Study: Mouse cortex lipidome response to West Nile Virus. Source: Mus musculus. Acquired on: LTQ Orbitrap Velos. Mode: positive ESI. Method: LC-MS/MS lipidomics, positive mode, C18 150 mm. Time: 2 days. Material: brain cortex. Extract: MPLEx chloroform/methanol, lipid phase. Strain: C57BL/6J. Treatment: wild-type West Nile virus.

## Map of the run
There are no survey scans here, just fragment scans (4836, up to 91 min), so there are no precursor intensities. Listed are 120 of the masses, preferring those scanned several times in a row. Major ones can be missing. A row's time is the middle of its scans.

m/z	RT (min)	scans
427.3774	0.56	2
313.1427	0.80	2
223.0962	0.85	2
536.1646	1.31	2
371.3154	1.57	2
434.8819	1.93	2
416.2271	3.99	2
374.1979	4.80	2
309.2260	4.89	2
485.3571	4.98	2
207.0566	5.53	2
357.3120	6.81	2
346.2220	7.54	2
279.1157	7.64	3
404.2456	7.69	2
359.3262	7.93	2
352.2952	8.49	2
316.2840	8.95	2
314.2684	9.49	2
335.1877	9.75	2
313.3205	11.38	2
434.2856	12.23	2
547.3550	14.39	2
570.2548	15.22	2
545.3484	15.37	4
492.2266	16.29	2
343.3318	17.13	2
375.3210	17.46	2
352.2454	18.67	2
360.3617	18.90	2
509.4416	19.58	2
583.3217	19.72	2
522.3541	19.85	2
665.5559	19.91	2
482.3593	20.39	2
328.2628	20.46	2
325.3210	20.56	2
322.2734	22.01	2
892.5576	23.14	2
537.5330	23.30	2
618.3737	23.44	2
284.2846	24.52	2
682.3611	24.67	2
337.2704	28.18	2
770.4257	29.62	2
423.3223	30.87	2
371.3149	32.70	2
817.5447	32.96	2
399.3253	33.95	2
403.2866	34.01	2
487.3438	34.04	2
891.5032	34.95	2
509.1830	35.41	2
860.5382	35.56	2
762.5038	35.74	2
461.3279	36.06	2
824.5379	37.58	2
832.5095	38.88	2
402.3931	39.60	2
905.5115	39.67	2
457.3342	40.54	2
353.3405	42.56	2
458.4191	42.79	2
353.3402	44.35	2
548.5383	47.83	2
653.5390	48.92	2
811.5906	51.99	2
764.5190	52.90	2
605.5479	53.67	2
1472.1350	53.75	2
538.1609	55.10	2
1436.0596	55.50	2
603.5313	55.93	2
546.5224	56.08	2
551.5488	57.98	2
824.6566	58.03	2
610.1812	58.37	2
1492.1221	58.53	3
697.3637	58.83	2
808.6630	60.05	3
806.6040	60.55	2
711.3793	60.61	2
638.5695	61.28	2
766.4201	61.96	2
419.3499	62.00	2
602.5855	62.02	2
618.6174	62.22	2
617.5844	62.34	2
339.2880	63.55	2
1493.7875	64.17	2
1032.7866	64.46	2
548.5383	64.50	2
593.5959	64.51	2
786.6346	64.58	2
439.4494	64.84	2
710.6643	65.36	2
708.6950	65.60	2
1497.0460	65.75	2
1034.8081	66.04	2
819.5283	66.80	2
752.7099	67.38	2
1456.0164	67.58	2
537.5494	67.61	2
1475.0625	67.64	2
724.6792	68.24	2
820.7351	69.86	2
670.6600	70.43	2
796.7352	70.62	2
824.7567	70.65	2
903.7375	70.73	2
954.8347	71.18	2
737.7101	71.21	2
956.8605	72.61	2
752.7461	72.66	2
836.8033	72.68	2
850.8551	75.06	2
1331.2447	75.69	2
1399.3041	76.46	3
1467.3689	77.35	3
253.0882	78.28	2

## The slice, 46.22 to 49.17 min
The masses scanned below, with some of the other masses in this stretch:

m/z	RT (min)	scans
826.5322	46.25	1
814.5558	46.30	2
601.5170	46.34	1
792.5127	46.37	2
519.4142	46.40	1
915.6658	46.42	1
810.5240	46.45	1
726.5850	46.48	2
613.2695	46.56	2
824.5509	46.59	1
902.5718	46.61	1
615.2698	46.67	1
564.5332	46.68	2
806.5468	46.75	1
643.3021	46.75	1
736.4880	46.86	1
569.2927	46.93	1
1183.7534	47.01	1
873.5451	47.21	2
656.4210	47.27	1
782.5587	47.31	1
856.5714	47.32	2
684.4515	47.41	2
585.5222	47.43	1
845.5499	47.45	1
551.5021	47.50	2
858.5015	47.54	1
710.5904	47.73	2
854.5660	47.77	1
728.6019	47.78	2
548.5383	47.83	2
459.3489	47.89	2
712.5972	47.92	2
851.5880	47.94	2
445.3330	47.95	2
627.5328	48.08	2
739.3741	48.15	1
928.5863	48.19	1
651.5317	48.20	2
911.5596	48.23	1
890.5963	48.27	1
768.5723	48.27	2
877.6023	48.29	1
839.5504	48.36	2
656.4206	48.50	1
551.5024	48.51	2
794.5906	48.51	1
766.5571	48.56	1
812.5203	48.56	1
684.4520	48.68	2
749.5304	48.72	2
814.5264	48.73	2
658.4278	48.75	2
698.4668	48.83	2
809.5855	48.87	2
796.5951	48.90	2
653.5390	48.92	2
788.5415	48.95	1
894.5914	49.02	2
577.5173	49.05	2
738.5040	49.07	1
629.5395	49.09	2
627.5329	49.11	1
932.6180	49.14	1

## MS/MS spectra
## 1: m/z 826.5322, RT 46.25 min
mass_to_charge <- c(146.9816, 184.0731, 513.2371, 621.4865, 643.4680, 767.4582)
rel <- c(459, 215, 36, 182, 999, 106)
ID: Likely formula C46H78NO8P ([M+Na]+, ion C46H78NNaO8P+).
Annotated peaks: 146.9816 = C2H5NaO4P+; 767.4582 = C43H69NaO8P+ (loss of C3H9N)

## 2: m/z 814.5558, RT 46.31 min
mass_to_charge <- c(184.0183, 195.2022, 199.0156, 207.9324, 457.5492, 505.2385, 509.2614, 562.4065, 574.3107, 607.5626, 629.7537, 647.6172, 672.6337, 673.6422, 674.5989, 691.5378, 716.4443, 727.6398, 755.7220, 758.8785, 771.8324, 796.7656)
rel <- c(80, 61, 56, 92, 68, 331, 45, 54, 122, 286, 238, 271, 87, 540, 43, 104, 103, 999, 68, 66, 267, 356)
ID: Best ion formula, uncertain: C44H81NO10P+. Some main peaks are unassigned, so the spectrum may be mixed.

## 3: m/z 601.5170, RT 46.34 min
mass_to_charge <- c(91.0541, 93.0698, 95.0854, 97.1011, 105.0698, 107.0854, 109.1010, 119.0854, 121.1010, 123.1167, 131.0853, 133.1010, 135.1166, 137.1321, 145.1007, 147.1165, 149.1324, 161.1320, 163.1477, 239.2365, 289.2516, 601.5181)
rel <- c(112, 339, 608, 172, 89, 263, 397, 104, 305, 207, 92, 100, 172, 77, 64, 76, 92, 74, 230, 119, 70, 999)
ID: Likely formula C39H70O5 ([M+H-H2O]+, ion C39H69O4+). Class: Glycerolipids.
Annotated peaks: 91.0541 = C7H7+; 93.0698 = C7H9+; 95.0854 = C7H11+; 97.1011 = C7H13+; 105.0698 = C8H9+; 107.0854 = C8H11+; 109.1010 = C8H13+; 119.0854 = C9H11+; 121.1010 = C9H13+; 123.1167 = C9H15+; 131.0853 = C10H11+; 133.1010 = C10H13+; 135.1166 = C10H15+; 137.1321 = C10H17+; 145.1007 = C11H13+; 147.1165 = C11H15+; 149.1324 = C11H17+; 161.1320 = C12H17+; 163.1477 = C12H19+; 239.2365 = C16H31O+; 289.2516 = C20H33O+; 601.5181 = C39H69O4+ precursor

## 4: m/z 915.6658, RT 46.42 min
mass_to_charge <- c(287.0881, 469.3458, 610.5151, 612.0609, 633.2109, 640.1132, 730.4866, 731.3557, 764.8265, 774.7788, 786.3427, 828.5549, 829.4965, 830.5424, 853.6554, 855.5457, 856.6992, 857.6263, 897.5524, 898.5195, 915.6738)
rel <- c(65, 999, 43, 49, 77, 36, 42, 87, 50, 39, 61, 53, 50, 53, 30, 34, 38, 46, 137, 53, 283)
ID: Best ion formula, uncertain: C56H92NaO8+.
Annotated peaks: 287.0881 = C14H16NaO5+; 915.6738 = C56H92NaO8+ precursor

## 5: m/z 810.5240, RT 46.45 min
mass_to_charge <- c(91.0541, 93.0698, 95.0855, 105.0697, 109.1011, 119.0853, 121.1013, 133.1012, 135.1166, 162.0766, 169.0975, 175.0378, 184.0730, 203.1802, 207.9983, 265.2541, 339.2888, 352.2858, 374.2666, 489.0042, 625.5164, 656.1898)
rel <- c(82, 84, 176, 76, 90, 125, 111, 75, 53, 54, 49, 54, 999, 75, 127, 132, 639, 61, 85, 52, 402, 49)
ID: phosphatidylserine; PS 38:5; C44H76NO10P; [M+H]+.
Annotated peaks: 91.0541 = C7H7+; 93.0698 = C7H9+; 95.0855 = C7H11+; 105.0697 = C8H9+; 109.1011 = C8H13+; 119.0853 = C9H11+; 121.1013 = C9H13+; 133.1012 = C10H13+; 135.1166 = C10H15+; 162.0766 = C6H12NO4+; 203.1802 = C15H23+; 339.2888 = C21H39O3+; 352.2858 = C21H38NO3+

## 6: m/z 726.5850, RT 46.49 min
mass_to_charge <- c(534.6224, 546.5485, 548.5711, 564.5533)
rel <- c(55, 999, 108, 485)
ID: Ion formula C42H80NO8+; adduct and structure open. This scan alone may not settle the call.

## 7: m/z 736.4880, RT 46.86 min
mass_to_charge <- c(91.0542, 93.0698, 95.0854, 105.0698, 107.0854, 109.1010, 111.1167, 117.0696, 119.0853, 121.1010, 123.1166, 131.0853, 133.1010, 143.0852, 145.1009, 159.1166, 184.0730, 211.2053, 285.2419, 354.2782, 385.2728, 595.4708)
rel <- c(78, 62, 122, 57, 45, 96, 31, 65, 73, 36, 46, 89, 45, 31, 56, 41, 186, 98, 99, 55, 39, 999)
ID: Ion formula C41H71NO8P+; adduct and structure open. Class: Glycerophospholipids.
Annotated peaks: 91.0542 = C7H7+; 93.0698 = C7H9+; 95.0854 = C7H11+; 105.0698 = C8H9+; 107.0854 = C8H11+; 109.1010 = C8H13+; 117.0696 = C9H9+; 119.0853 = C9H11+; 123.1166 = C9H15+; 131.0853 = C10H11+; 133.1010 = C10H13+; 145.1009 = C11H13+; 159.1166 = C12H15+; 184.0730 = C5H15NO4P+; 211.2053 = C14H27O+; 285.2419 = C17H33O3+; 354.2782 = C24H36NO+; 595.4708 = C39H63O4+

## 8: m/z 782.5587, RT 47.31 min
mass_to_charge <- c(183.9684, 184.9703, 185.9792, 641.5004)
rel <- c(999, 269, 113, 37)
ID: Best ion formula, uncertain: C44H79NO8P+. The selected precursor is its M+2 isotope peak.

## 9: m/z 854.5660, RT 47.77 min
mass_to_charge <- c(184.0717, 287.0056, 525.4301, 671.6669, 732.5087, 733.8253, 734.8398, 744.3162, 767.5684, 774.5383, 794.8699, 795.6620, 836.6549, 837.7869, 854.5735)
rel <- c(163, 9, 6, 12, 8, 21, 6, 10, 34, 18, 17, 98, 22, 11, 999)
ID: Fragments are those of a phosphatidylcholine. Mass fits PC 42:10, C50H80NO8P, as [M+H]+.

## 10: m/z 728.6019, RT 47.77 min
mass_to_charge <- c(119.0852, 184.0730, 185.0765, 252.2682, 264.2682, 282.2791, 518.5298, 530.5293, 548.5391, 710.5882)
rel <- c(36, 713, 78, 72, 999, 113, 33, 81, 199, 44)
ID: hexosylceramide; HexCer 18:1;O2/18:0; C42H81NO8; [M+H]+.
Annotated peaks: 252.2682 = C17H34N+; 264.2682 = C18H34N+; 282.2791 = C18H36NO+; 530.5293 = C36H68NO+; 548.5391 = C36H70NO2+

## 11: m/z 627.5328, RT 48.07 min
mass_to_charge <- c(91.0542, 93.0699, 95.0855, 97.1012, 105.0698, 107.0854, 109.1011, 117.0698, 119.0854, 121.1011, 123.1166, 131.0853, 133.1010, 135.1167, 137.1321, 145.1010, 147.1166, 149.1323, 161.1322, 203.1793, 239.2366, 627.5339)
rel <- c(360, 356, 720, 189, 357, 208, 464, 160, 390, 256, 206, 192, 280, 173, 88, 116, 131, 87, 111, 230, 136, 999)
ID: Likely formula C41H72O5 ([M+H-H2O]+, ion C41H71O4+). Class: Glycerolipids.
Annotated peaks: 91.0542 = C7H7+; 93.0699 = C7H9+; 95.0855 = C7H11+; 97.1012 = C7H13+; 105.0698 = C8H9+; 107.0854 = C8H11+; 109.1011 = C8H13+; 117.0698 = C9H9+; 119.0854 = C9H11+; 121.1011 = C9H13+; 123.1166 = C9H15+; 131.0853 = C10H11+; 133.1010 = C10H13+; 135.1167 = C10H15+; 137.1321 = C10H17+; 145.1010 = C11H13+; 147.1166 = C11H15+; 149.1323 = C11H17+; 161.1322 = C12H17+; 203.1793 = C15H23+; 239.2366 = C16H31O+; 627.5339 = C41H71O4+ precursor

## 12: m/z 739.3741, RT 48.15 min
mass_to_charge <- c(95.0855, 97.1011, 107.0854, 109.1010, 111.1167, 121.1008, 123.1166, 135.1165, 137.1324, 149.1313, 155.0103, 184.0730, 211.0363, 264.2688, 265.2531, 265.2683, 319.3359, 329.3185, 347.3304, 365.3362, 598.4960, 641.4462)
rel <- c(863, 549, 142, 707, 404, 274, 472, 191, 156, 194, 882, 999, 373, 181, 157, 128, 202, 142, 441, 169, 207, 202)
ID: Small ions: 137.1324 C10H17+, 135.1165 C10H15+, 123.1166 C9H15+, 121.1008 C9H13+, 111.1167 C8H15+, 109.1010 C8H13+, 107.0854 C8H11+, 97.1011 C7H13+, 95.0855 C7H11+.

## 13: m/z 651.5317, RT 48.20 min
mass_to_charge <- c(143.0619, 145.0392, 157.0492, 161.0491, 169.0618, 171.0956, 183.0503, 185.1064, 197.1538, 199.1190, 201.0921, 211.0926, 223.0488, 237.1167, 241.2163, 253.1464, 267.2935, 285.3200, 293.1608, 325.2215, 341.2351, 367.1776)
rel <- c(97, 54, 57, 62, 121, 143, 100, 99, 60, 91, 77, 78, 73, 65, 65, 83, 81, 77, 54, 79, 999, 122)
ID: Ion formula C43H71O4+; adduct and structure open. This scan alone may not settle the call. Some main peaks are unassigned, so the spectrum may be mixed.

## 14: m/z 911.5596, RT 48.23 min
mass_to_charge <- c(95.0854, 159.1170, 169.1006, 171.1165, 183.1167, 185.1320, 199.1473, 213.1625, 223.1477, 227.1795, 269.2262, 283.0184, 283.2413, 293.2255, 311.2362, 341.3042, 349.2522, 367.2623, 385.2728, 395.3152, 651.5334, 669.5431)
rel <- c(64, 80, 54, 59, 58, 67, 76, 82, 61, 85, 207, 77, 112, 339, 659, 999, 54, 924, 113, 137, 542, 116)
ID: Likely formula C49H83O13P ([M+H]+, ion C49H84O13P+). Class: Glycerophospholipids.
Annotated peaks: 95.0854 = C7H11+; 159.1170 = C12H15+; 169.1006 = C13H13+; 171.1165 = C13H15+; 183.1167 = C14H15+; 185.1320 = C14H17+; 199.1473 = C15H19+; 223.1477 = C17H19+; 227.1795 = C17H23+; 269.2262 = C20H29+; 283.2413 = C21H31+; 293.2255 = C22H29+; 311.2362 = C22H31O+; 341.3042 = C21H41O3+; 349.2522 = C25H33O+; 367.2623 = C25H35O2+; 395.3152 = C24H43O4+

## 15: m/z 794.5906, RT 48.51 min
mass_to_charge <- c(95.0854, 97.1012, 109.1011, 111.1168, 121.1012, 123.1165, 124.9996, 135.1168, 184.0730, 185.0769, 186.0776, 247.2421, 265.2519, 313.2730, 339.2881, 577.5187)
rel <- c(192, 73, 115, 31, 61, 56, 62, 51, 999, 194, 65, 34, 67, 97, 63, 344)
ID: Small ions: 135.1168 C10H15+, 123.1165 C9H15+, 121.1012 C9H13+, 109.1011 C8H13+, 97.1012 C7H13+, 95.0854 C7H11+.

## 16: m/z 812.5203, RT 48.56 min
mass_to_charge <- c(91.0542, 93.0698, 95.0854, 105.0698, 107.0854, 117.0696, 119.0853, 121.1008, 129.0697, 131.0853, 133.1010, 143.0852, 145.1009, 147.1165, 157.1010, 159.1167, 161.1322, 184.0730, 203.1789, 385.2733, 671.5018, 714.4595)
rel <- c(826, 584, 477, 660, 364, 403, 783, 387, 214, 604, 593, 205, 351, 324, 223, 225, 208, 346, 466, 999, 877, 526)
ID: Ion formula C47H75NO8P+; adduct and structure open. Class: Glycerophospholipids.
Annotated peaks: 91.0542 = C7H7+; 93.0698 = C7H9+; 95.0854 = C7H11+; 105.0698 = C8H9+; 107.0854 = C8H11+; 117.0696 = C9H9+; 119.0853 = C9H11+; 121.1008 = C9H13+; 129.0697 = C10H9+; 131.0853 = C10H11+; 133.1010 = C10H13+; 143.0852 = C11H11+; 145.1009 = C11H13+; 147.1165 = C11H15+; 157.1010 = C12H13+; 159.1167 = C12H15+; 161.1322 = C12H17+; 184.0730 = C5H15NO4P+; 203.1789 = C15H23+; 385.2733 = C25H37O3+; 671.5018 = C45H67O4+; 714.4595 = C42H67O7P+•

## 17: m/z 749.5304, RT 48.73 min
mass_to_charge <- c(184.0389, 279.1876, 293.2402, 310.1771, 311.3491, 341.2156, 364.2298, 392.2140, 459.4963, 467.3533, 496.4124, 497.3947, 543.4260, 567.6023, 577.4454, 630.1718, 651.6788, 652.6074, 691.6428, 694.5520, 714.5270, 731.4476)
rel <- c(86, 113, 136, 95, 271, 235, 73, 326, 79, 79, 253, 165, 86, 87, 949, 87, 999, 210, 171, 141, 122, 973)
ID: Best ion formula, uncertain: C40H78O10P+. This scan alone may not settle the call.

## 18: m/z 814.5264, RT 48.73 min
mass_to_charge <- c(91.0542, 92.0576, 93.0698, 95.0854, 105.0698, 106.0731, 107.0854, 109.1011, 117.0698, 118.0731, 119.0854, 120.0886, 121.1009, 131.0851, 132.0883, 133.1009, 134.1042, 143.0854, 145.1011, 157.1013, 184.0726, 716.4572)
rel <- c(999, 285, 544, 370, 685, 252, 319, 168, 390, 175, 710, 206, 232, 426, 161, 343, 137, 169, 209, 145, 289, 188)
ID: Best ion formula, uncertain: C47H75NO8P+. Class: Glycerophospholipids. The selected precursor is its M+2 isotope peak.

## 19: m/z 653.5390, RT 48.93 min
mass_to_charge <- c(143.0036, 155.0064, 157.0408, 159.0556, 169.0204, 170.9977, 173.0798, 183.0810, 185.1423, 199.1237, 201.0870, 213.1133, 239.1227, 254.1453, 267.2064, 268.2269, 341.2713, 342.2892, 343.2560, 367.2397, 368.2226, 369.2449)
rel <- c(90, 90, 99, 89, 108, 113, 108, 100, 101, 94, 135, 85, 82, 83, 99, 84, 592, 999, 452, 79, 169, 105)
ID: Best ion formula, uncertain: C43H71O4+. The selected precursor is its M+2 isotope peak.

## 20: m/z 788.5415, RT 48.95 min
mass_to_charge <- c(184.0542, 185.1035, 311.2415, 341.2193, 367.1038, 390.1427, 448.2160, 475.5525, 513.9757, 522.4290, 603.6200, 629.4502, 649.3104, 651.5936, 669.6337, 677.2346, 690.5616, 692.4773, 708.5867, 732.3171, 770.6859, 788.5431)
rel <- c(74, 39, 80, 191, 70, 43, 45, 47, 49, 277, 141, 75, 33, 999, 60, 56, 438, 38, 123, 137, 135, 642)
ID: Best ion formula, uncertain: C42H79NO10P+. Class: Glycerophospholipids.
Annotated peaks: 341.2193 = C18H31NO5+•; 522.4290 = C28H61NO5P+; 651.5936 = C41H79O5+; 788.5431 = C42H79NO10P+ precursor

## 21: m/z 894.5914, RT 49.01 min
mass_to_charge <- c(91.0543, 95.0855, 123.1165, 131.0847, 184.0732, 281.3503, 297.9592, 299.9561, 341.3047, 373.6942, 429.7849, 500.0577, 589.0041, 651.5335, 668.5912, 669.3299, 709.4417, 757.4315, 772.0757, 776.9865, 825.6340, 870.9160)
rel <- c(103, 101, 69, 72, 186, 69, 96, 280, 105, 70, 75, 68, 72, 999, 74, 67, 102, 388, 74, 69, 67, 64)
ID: Small ions: 131.0847 C10H11+, 123.1165 C9H15+, 95.0855 C7H11+, 91.0543 C7H7+.

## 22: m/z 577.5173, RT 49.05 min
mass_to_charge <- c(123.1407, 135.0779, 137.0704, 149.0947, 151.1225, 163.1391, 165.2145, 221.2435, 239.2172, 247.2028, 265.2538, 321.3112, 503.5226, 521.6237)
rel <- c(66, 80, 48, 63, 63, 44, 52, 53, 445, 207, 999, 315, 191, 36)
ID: Best ion formula, uncertain: C37H69O4+.

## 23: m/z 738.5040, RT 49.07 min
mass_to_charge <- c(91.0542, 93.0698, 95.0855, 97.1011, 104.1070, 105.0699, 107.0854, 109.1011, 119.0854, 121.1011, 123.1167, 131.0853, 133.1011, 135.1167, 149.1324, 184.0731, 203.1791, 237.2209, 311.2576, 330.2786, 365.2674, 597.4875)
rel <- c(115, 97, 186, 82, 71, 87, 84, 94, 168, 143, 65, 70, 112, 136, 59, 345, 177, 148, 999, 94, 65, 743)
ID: Ion formula C41H73NO8P+; adduct and structure open. Class: Glycerophospholipids.
Annotated peaks: 91.0542 = C7H7+; 93.0698 = C7H9+; 95.0855 = C7H11+; 97.1011 = C7H13+; 104.1070 = C5H14NO+; 105.0699 = C8H9+; 107.0854 = C8H11+; 109.1011 = C8H13+; 119.0854 = C9H11+; 121.1011 = C9H13+; 123.1167 = C9H15+; 131.0853 = C10H11+; 133.1011 = C10H13+; 135.1167 = C10H15+; 149.1324 = C11H17+; 184.0731 = C5H15NO4P+; 203.1791 = C15H23+; 237.2209 = C16H29O+; 311.2576 = C19H35O3+; 330.2786 = C22H36NO+; 365.2674 = C22H37O4+; 597.4875 = C39H65O4+

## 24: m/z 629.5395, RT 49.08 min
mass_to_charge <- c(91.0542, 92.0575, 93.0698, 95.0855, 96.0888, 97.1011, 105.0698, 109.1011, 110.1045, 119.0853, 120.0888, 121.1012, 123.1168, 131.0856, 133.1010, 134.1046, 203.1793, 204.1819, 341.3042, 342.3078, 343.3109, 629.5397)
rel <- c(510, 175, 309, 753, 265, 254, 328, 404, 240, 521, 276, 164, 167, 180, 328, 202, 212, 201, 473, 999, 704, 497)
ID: Ion formula C41H71O4+; adduct and structure open. Class: Glycerolipids. The selected precursor is its M+2 isotope peak.

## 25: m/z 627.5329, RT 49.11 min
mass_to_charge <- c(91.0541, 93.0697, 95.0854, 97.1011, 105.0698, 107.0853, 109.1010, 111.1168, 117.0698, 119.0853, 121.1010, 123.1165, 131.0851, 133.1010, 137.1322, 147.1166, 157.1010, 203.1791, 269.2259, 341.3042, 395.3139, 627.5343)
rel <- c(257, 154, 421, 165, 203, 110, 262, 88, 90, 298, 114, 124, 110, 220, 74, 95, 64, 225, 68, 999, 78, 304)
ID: Best ion formula, uncertain: C41H71O4+.
Annotated peaks: 91.0541 = C7H7+; 93.0697 = C7H9+; 95.0854 = C7H11+; 97.1011 = C7H13+; 105.0698 = C8H9+; 107.0853 = C8H11+; 109.1010 = C8H13+; 111.1168 = C8H15+; 117.0698 = C9H9+; 119.0853 = C9H11+; 121.1010 = C9H13+; 123.1165 = C9H15+; 131.0851 = C10H11+; 133.1010 = C10H13+; 137.1322 = C10H17+; 147.1166 = C11H15+; 157.1010 = C12H13+; 203.1791 = C15H23+; 269.2259 = C20H29+; 341.3042 = C21H41O3+; 395.3139 = C24H43O4+; 627.5343 = C41H71O4+ precursor

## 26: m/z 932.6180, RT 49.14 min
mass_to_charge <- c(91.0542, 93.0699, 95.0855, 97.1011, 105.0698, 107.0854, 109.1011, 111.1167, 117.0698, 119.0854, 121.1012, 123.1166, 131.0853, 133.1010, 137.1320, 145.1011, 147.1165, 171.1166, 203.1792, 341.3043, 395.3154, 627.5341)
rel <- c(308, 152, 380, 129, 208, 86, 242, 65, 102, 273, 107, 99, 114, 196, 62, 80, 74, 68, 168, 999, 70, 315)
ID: Small ions: 171.1166 C13H15+, 147.1165 C11H15+, 145.1011 C11H13+, 137.1320 C10H17+, 133.1010 C10H13+, 131.0853 C10H11+, 123.1166 C9H15+, 121.1012 C9H13+, 119.0854 C9H11+, 117.0698 C9H9+, 111.1167 C8H15+, 109.1011 C8H13+, 107.0854 C8H11+, 105.0698 C8H9+, 97.1011 C7H13+, 95.0855 C7H11+, 93.0699 C7H9+, 91.0542 C7H7+. Often a marker: 91.0542 (benzyl or tropylium); isomers are possible.

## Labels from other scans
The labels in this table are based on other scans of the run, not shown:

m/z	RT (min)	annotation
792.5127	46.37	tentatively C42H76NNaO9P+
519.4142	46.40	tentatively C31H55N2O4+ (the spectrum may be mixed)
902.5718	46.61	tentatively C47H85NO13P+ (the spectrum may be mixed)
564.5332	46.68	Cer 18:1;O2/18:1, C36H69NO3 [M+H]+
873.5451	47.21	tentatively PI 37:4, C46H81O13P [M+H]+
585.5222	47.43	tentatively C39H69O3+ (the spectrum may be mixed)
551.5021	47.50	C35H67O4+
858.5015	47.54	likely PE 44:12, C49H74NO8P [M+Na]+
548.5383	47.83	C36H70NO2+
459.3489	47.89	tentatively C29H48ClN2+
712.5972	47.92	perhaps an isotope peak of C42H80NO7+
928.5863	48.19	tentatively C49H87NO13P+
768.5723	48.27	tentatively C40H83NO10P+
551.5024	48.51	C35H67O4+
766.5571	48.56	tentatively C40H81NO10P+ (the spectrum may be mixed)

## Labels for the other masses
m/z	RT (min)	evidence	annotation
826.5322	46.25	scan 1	probably C46H78NO8P [M+Na]+
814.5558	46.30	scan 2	tentatively C44H81NO10P+ (the spectrum may be mixed)
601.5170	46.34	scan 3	probably C39H70O5 [M+H-H2O]+
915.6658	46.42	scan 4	tentatively C56H92NaO8+
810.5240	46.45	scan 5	PS 38:5, C44H76NO10P [M+H]+
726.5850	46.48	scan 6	probably C42H80NO8+
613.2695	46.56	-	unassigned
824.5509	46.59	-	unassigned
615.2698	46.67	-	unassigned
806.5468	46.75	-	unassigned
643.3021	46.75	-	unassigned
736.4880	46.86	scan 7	C41H71NO8P+
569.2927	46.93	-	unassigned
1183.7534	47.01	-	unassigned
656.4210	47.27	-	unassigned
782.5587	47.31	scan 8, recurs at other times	perhaps an isotope peak of C44H79NO8P+ (perhaps background, or a peak's tail)
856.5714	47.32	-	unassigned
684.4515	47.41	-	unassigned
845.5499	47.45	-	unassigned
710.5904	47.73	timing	probably [M+H-H2O]+ of the molecule that gives 728.6019 (HexCer 18:1;O2/18:0)
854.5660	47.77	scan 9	PC 42:10, C50H80NO8P [M+H]+
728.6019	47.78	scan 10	HexCer 18:1;O2/18:0, C42H81NO8 [M+H]+
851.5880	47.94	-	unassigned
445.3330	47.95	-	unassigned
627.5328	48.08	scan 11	probably C41H72O5 [M+H-H2O]+
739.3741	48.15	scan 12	unassigned
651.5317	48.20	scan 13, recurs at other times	probably C43H71O4+ (the spectrum may be mixed) (perhaps background, or a peak's tail)
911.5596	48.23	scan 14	probably C49H83O13P [M+H]+
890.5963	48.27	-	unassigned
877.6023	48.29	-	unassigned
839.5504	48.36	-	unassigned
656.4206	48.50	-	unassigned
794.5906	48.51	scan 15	unassigned
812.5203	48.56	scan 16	C47H75NO8P+
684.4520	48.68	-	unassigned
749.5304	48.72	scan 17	tentatively C40H78O10P+
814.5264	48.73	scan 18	perhaps an isotope peak of C47H75NO8P+
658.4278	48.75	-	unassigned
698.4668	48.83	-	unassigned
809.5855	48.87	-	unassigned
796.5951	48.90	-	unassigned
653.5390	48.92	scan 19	perhaps an isotope peak of C43H71O4+
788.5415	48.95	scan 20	tentatively C42H79NO10P+
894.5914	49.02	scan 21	unassigned
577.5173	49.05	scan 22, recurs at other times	tentatively C37H69O4+ (perhaps background, or a peak's tail)
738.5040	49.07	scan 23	C41H73NO8P+
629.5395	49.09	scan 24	perhaps an isotope peak of C41H71O4+
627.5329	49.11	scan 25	tentatively C41H71O4+
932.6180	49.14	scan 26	unassigned

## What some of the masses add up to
- At 47.78 min, 2 masses probably come from one molecule, HexCer 18:1;O2/18:0 (C42H81NO8): 728.6019 [M+H]+ and 710.5904 [M+H-H2O]+.